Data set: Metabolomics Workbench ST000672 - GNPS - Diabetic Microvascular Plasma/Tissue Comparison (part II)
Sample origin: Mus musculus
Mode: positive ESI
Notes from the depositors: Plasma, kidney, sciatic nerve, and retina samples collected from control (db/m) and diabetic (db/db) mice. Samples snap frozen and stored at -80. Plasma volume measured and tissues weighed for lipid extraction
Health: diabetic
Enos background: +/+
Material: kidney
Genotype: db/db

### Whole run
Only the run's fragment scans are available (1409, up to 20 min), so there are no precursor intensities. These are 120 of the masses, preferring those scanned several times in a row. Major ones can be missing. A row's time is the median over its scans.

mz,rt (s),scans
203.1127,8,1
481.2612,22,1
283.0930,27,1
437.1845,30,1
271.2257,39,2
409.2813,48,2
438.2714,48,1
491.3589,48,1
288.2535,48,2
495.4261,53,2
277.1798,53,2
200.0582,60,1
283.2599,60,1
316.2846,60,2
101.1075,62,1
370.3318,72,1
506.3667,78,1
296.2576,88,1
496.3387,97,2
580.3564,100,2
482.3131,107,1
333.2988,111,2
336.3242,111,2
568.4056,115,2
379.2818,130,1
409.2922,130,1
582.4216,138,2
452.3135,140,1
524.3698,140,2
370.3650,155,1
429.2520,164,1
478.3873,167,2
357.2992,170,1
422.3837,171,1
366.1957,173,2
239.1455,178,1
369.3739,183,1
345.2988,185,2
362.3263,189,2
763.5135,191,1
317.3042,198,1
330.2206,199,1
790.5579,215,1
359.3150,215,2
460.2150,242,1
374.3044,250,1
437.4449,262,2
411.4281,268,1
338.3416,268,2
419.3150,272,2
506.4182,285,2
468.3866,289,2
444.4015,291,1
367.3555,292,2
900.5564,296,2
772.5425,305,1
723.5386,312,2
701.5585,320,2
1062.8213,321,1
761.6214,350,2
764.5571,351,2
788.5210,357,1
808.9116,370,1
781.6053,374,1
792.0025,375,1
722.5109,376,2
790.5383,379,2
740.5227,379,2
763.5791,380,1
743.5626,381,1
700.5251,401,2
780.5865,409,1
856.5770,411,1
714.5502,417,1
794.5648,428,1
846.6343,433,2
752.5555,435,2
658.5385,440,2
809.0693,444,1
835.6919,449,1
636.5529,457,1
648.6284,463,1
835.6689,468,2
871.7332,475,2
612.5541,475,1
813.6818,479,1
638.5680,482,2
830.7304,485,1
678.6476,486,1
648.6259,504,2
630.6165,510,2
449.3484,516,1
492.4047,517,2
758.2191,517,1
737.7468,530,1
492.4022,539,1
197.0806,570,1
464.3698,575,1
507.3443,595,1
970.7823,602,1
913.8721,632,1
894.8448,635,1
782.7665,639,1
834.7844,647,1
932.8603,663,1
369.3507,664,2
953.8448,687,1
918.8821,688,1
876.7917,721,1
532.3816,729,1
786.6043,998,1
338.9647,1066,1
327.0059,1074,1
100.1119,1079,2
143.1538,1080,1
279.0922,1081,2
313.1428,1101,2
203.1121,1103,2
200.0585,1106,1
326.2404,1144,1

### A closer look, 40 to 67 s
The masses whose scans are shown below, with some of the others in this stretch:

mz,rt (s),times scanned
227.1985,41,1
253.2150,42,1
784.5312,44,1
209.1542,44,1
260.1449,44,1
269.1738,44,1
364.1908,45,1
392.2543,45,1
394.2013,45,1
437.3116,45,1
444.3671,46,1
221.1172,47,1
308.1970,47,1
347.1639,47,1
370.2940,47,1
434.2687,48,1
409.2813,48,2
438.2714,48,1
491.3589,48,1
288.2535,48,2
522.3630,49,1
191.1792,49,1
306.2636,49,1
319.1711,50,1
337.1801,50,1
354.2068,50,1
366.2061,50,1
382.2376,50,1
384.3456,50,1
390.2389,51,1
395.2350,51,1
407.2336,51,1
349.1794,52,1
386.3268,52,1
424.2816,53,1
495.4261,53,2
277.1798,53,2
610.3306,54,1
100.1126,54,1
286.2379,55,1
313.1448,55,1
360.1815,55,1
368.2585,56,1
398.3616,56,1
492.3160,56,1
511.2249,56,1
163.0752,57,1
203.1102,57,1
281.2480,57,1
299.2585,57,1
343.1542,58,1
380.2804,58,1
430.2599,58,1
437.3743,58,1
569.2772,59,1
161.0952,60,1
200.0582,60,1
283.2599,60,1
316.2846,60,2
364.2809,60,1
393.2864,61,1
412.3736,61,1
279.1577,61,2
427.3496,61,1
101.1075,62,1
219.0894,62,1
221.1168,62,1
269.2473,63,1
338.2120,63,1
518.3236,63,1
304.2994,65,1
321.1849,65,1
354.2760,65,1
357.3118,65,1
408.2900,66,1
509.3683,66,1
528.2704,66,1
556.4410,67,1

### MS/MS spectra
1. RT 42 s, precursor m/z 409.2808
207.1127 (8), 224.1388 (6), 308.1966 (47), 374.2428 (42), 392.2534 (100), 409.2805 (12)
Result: Ion formula probably C21H37N4O4+. Confidence 0.89.
Fragment ions: 409.2805 precursor | 392.2534 C21H34N3O4+ (NH3 lost) | 374.2428 C21H32N3O3+ (H2O + NH3 lost) | 308.1966 C16H26N3O3+ | 224.1388 C11H18N3O2+ | 207.1127 C11H15N2O2+
Ranked candidates for C21H33N3O4 [M+NH4]+: CC(C)(C)C(=O)Nc1cc(NC(=O)C(C)(C)C)c(O)c(NC(=O)C(C)(C)C)c1 (in silico): 17% | none of these: 83%

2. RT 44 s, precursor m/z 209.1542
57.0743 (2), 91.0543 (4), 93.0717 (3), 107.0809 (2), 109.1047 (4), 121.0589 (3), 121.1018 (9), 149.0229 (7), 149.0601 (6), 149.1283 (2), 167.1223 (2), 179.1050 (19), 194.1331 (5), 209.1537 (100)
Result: Ion formula probably C13H21O2+. This spectrum alone may not be enough to confirm it.

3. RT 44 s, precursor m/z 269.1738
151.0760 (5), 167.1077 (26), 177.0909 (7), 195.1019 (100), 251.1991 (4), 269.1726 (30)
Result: Ion formula probably C15H25O4+. Confidence 0.53.
Fragment ions: 269.1726 precursor | 195.1019 C11H15O3+ (C4H10O lost) | 167.1077 C10H15O2+ | 151.0760 C9H11O2+

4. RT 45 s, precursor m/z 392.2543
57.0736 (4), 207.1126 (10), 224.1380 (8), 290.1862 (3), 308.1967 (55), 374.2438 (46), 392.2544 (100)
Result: C21H34N3O4+; most likely C21H33N3O4 as [M+H]+. No structure assigned. Confidence 0.74.
Fragment ions: 392.2544 precursor | 374.2438 C21H32N3O3+ (H2O lost) | 308.1967 C16H26N3O3+ (C5H8O lost) | 290.1862 C16H24N3O2+ | 224.1380 C11H18N3O2+ | 207.1126 C11H15N2O2+
Ranked candidates for C21H33N3O4 [M+H]+: CC(C)(C)C(=O)Nc1cc(NC(=O)C(C)(C)C)c(O)c(NC(=O)C(C)(C)C)c1 (in silico): 19% | none of these: 81%

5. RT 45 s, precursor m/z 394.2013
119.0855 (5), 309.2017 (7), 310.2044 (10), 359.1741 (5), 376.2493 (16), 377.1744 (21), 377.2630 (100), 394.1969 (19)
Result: Precursor loses NH3 to 377.1744. By mass alone: 119.0855 C9H11+.

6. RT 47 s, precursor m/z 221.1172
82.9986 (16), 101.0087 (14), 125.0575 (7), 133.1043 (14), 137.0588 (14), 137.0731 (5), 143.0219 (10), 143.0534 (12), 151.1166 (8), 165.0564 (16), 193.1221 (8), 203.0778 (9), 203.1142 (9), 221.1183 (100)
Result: Ion formula probably C13H17O3+.

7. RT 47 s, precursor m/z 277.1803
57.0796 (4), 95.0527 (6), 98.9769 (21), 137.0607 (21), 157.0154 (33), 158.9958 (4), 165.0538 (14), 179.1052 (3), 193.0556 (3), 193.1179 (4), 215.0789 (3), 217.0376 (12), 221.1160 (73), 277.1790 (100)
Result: Ion formula C17H25O3+; adduct and structure open. A better scan would help confirm this. Confidence 0.92.
Fragment ions: 277.1790 precursor | 221.1160 C13H17O3+ (C4H8 lost) | 165.0538 C9H9O3+ | 137.0607 C8H9O2+

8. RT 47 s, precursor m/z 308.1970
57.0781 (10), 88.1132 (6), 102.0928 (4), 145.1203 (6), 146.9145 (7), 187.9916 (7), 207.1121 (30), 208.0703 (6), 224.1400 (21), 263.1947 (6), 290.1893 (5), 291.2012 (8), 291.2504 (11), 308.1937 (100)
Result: No annotation.

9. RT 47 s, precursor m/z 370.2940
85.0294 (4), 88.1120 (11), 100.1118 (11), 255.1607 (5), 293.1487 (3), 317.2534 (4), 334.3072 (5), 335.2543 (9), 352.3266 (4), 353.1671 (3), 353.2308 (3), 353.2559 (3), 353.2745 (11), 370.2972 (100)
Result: Ion formula probably C21H40NO4+.

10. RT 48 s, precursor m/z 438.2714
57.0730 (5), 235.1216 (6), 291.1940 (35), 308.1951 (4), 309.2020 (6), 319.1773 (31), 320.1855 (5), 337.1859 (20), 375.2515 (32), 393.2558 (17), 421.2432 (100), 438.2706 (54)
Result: C21H36N5O5+; most likely C21H32N4O5 as [M+NH4]+. No structure assigned. Confidence 0.82.
Fragment ions: 438.2706 precursor | 421.2432 C21H33N4O5+ (NH3 lost) | 337.1859 C16H25N4O4+ | 319.1773 C16H23N4O3+ | 308.1951 C16H26N3O3+ | 235.1216 C16H15N2+
Ranked candidates for C21H32N4O5 [M+NH4]+: CC(C)(C)C(=O)Nc1cc(NC(=O)C(C)(C)C)c([N+](=O)[O-])cc1NC(=O)C(C)(C)C (in silico): 20% | none of these: 80%

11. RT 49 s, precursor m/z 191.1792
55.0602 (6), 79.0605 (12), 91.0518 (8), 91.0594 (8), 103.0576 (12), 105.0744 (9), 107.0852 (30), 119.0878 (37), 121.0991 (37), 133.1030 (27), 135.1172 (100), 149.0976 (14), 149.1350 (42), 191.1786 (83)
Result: Ion formula C14H23+; adduct and structure open. A better scan would help confirm this.

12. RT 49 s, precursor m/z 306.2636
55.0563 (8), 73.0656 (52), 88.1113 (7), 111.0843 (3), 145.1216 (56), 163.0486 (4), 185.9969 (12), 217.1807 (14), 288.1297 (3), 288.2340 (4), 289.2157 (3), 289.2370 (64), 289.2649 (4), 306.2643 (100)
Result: Ion formula C16H36NO4+; adduct and structure open. Confidence 0.95. Class: Organooxygen compounds.
Fragment ions: 306.2643 precursor | 289.2370 C16H33O4+ (NH3 lost) | 217.1807 C12H25O3+ (C4H11NO lost) | 145.1216 C8H17O2+ | 73.0656 C4H9O+

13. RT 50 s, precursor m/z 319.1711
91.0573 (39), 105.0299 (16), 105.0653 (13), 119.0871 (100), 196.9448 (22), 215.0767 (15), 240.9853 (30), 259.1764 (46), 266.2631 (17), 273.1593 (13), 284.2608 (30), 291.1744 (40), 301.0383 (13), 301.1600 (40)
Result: By mass alone: 105.0653 C3H9N2O2+.

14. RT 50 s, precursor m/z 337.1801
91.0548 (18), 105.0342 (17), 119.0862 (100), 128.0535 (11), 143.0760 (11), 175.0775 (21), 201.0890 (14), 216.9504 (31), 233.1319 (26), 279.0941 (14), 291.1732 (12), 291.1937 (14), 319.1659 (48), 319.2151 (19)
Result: Ion formula probably C22H25O3+. A better scan would help confirm this.

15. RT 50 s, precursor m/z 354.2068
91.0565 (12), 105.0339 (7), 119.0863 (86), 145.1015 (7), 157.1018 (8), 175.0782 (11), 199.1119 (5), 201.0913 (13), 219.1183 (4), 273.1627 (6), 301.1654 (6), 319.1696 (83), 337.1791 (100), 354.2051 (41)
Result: C22H28NO3+; most likely C22H24O3 as [M+NH4]+. No structure assigned. Confidence 0.85.
Fragment ions: 354.2051 precursor | 337.1791 C22H25O3+ (NH3 lost) | 319.1696 C22H23O2+ (H2O + NH3 lost) | 273.1627 C21H21+ | 219.1183 C17H15+ | 201.0913 C13H13O2+ | 199.1119 C14H15O+ | 157.1018 C12H13+ | 145.1015 C11H13+ | 119.0863 C9H11+ | 105.0339 C7H5O+

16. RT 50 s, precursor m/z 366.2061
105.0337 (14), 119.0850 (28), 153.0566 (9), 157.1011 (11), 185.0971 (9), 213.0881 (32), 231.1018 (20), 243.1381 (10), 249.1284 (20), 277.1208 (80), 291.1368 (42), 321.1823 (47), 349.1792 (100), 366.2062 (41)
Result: Precursor loses NH3 to 349.1792. By mass alone: 157.1011 C12H13+, 119.0850 C9H11+.

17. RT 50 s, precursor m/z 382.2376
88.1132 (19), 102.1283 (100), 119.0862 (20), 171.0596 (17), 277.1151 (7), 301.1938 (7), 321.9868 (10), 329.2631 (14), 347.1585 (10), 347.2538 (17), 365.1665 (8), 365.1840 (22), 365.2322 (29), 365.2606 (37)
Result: By mass alone: 119.0862 C9H11+, 102.1283 C6H16N+.

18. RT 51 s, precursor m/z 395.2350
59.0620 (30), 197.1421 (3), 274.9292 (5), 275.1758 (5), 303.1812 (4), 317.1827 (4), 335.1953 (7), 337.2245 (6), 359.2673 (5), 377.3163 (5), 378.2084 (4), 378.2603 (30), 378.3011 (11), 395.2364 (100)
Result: Precursor loses NH3 to 378.2084.

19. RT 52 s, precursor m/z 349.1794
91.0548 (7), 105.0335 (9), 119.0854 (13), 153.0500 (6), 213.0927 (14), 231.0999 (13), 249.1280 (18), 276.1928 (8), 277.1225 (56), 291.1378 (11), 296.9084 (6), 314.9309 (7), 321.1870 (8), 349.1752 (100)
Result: Precursor loses CO to 321.1870. By mass alone: 119.0854 C9H11+, 91.0548 C7H7+.

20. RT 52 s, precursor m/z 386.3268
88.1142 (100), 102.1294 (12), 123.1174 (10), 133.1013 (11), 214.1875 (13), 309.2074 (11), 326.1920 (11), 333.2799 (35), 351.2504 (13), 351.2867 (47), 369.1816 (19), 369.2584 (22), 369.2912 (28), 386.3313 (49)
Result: By mass alone: 133.1013 C10H13+, 123.1174 C9H15+.

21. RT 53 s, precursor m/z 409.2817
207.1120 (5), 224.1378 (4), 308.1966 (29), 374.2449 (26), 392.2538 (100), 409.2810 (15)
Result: Elutes with scan 4, and together they fit one molecule, C21H33N3O4, as [M+H]+ there and [M+NH4]+ here. The ion is then C21H37N4O4+.
Fragment ions: 409.2810 precursor | 392.2538 C21H34N3O4+ (NH3 lost) | 374.2449 C21H32N3O3+ (H2O + NH3 lost) | 308.1966 C16H26N3O3+ | 207.1120 C11H15N2O2+
Ranked candidates for C21H33N3O4 [M+NH4]+: CC(C)(C)C(=O)Nc1cc(NC(=O)C(C)(C)C)c(O)c(NC(=O)C(C)(C)C)c1 (in silico): 17% | none of these: 83%

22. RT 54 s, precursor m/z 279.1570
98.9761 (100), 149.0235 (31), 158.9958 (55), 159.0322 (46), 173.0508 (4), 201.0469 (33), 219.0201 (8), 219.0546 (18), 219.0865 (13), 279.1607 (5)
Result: Reads as calcium adduct ion (CaC10H27N2O4+). Confidence 0.73.

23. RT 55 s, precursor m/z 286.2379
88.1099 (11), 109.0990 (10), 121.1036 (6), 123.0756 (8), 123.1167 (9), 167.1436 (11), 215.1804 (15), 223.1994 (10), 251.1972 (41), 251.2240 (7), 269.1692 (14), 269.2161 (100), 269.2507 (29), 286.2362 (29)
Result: By mass alone: 167.1436 C11H19O+, 123.1167 C9H15+.

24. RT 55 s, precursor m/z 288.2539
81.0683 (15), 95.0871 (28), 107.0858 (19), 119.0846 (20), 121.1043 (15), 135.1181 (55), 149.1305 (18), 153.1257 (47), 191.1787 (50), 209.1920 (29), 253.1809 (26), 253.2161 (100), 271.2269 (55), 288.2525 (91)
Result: Ion formula C16H34NO3+; adduct and structure open. A better scan would help confirm this.

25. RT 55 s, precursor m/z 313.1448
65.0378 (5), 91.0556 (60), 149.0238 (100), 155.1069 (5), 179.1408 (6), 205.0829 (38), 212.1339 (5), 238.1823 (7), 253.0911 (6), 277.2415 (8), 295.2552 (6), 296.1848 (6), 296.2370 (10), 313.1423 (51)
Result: Ion formula probably C19H21O4+. A better scan would help confirm this.

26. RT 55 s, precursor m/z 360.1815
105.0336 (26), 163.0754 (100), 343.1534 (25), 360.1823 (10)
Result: [M+NH4]+ of C20H22O5; a weak lead is Di(propylene glycol) dibenzoate, CC(COCC(C)OC(=O)c1ccccc1)OC(=O)c1ccccc1 or something close to it. Confidence 0.58.
Fragment ions: 360.1823 precursor | 343.1534 C20H23O5+ (NH3 lost) | 163.0754 C10H11O2+ | 105.0336 C7H5O+
Ranked candidates for C20H22O5 [M+NH4]+: Di(propylene glycol) dibenzoate, CC(COCC(C)OC(=O)c1ccccc1)OC(=O)c1ccccc1: 40% | 3-(3-benzoyloxypropoxy)propyl benzoate, O=C(OCCCOCCCOC(=O)c1ccccc1)c1ccccc1: 8% | 2-(2-benzoyloxypropoxy)propyl benzoate, CC(COC(=O)c1ccccc1)OCC(C)OC(=O)c1ccccc1: 4% | 2-(1-benzoyloxypropan-2-yloxy)propyl benzoate, CC(COC(=O)c1ccccc1)OC(C)COC(=O)c1ccccc1: 3% | none of these: 45%

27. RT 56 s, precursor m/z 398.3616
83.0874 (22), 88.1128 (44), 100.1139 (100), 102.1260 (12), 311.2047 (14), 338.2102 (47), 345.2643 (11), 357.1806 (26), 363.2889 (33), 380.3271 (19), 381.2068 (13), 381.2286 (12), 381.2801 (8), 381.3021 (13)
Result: Ion formula probably C24H48NO3+. A better scan would help confirm this.

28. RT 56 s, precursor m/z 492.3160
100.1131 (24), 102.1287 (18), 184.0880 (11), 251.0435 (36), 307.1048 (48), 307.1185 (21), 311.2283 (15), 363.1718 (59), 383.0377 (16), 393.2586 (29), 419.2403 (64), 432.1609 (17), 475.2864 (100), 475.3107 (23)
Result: By mass alone: 102.1287 C6H16N+, 100.1131 C6H14N+.

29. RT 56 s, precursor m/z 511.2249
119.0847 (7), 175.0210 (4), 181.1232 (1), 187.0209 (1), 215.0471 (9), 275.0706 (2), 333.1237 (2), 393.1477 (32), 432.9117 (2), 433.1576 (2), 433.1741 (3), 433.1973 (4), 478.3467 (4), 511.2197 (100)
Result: Candidate ion formulas, none certain: C28H35N2O5S+, score 0.12.

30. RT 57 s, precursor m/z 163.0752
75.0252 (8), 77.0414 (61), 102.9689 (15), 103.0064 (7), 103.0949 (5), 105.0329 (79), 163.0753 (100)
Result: Ion formula probably C10H11O2+. Possibly formed in the source. Confidence 0.58.
Fragment ions: 163.0753 precursor | 105.0329 C7H5O+ (C3H6O lost)

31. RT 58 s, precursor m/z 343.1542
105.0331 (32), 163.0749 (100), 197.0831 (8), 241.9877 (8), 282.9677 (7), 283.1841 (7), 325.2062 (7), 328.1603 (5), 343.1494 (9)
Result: Comes out with scan 26, and together they fit one molecule, C20H22O5, as [M+NH4]+ there and [M+H]+ here. Tentatively Di(propylene glycol) dibenzoate, CC(COCC(C)OC(=O)c1ccccc1)OC(=O)c1ccccc1 (C20H22O5, [M+H]+). Confidence 0.60.
Fragment ions: 163.0749 C10H11O2+ | 105.0331 C7H5O+
Ranked candidates for C20H22O5 [M+H]+: Di(propylene glycol) dibenzoate, CC(COCC(C)OC(=O)c1ccccc1)OC(=O)c1ccccc1: 60% | 3-(3-benzoyloxypropoxy)propyl benzoate, O=C(OCCCOCCCOC(=O)c1ccccc1)c1ccccc1: 9% | 2-(2-benzoyloxypropoxy)propyl benzoate, CC(COC(=O)c1ccccc1)OCC(C)OC(=O)c1ccccc1: 8% | 3-(2-benzoyloxypropoxy)propyl benzoate, CC(COCCCOC(=O)c1ccccc1)OC(=O)c1ccccc1: 3% | none of these: 20%

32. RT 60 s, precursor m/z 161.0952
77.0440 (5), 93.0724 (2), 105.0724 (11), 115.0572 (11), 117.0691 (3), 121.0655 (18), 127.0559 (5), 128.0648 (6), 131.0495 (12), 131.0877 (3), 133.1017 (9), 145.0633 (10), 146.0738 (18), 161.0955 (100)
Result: Ion formula C11H13O+; adduct and structure open. Possibly formed in the source.

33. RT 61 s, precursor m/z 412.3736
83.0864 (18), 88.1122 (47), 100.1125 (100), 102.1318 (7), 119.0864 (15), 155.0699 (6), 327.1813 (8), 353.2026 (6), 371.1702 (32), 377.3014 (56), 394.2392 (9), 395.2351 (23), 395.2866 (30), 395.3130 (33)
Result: By mass alone: 119.0864 C9H11+, 100.1125 C6H14N+, 88.1122 C5H14N+, 83.0864 C6H11+.

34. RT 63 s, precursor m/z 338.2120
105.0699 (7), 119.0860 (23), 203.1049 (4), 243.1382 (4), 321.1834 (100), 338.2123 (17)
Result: Ion formula C22H28NO2+; adduct and structure open. Confidence 1.00.
Fragment ions: 338.2123 precursor | 321.1834 C22H25O2+ (NH3 lost) | 243.1382 C16H19O2+ (C6H9N lost) | 119.0860 C9H11+ | 105.0699 C8H9+

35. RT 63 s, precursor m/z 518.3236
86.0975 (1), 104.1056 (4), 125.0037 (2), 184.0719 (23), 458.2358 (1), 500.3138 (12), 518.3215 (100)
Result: [M+H]+ of LPC 18:3, C26H48NO7P (rule-based lipid annotation).
Fragment ions: 518.3215 precursor | 500.3138 C26H47NO6P+ (H2O lost)

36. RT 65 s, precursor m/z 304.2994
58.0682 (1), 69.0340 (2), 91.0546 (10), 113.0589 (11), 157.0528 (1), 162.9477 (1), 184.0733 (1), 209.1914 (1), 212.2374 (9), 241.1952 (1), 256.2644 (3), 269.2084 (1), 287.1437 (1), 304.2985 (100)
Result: Ion formula C21H38N+; adduct and structure open. A better scan would help confirm this.

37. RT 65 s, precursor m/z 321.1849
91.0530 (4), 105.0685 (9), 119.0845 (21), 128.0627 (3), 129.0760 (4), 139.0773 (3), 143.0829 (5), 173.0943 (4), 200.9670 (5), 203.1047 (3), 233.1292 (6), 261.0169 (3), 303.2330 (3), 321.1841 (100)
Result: Ion formula probably C22H25O2+. A better scan would help confirm this.

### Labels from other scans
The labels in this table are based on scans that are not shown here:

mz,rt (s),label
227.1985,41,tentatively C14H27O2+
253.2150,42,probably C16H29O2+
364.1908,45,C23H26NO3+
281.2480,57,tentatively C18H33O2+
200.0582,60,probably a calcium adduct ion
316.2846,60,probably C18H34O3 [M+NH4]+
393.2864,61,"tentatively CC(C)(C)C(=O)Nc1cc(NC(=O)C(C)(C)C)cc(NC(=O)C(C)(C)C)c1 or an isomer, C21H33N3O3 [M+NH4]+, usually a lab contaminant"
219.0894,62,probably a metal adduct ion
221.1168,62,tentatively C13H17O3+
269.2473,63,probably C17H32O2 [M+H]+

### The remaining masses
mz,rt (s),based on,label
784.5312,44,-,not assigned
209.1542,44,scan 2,tentatively C13H21O2+
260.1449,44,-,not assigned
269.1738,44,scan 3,tentatively C15H25O4+
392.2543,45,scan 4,probably C21H33N3O4 [M+H]+
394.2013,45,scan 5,not assigned
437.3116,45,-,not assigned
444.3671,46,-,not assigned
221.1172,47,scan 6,tentatively C13H17O3+
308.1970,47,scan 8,not assigned
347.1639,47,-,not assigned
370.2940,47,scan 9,tentatively C21H40NO4+
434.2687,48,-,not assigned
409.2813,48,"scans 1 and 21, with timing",probably [M+NH4]+ of the molecule that gives 392.2543 (C21H33N3O4)
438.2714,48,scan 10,probably C21H32N4O5 [M+NH4]+
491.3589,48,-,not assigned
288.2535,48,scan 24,probably C16H34NO3+
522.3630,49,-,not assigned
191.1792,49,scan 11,probably C14H23+
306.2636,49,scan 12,C16H36NO4+
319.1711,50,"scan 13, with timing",probably [M+H-H2O]+ of the molecule that gives 354.2068 (C22H24O3)
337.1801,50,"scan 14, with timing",probably [M+H]+ of the molecule that gives 354.2068 (C22H24O3)
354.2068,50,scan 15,probably C22H24O3 [M+NH4]+
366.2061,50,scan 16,not assigned
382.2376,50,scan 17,not assigned
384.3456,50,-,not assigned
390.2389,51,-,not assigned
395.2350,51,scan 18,not assigned
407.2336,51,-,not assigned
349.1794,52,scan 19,not assigned
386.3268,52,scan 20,not assigned
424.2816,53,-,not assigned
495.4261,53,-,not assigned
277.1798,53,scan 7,probably C17H25O3+
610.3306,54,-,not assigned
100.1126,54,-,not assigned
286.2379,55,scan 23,not assigned
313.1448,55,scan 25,tentatively C19H21O4+
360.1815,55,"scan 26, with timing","probably [M+NH4]+ of the molecule that gives 343.1542 (tentatively Di(propylene glycol) dibenzoate), usually a lab contaminant"
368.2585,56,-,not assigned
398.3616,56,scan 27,tentatively C24H48NO3+
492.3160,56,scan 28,not assigned
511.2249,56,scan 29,not assigned
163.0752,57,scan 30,tentatively C10H11O2+
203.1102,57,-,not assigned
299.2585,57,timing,probably [M+H]+ of the molecule that gives 316.2846 (C18H34O3)
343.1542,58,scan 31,"tentatively Di(propylene glycol) dibenzoate, C20H22O5 [M+H]+, usually a lab contaminant"
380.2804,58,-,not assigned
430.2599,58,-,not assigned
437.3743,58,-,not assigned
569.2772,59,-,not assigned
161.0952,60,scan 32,probably C11H13O+
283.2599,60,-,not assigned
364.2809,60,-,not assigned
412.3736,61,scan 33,not assigned
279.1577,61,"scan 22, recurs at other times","probably a calcium adduct ion (perhaps background, or a peak's tail)"
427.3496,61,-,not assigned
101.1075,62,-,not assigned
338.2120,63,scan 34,C22H28NO2+
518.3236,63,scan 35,"LPC 18:3, C26H48NO7P [M+H]+"
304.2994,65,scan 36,probably C21H38N+
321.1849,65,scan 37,tentatively C22H25O2+
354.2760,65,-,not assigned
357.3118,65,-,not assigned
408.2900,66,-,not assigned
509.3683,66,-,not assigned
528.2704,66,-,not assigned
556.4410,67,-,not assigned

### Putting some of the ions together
- At 45 s, 2 masses probably come from one molecule, C21H33N3O4: 392.2543 [M+H]+ and 409.2813 [M+NH4]+.
- At 50 s, 3 masses probably come from one molecule, C22H24O3: 354.2068 [M+NH4]+, 337.1801 [M+H]+ and 319.1711 [M+H-H2O]+.
- At 58 s, 2 masses probably come from one molecule, tentatively Di(propylene glycol) dibenzoate (C20H22O5), usually a lab contaminant: 343.1542 [M+H]+ and 360.1815 [M+NH4]+.
- At 60 s, 2 masses probably come from one molecule, C18H34O3: 316.2846 [M+NH4]+ and 299.2585 [M+H]+.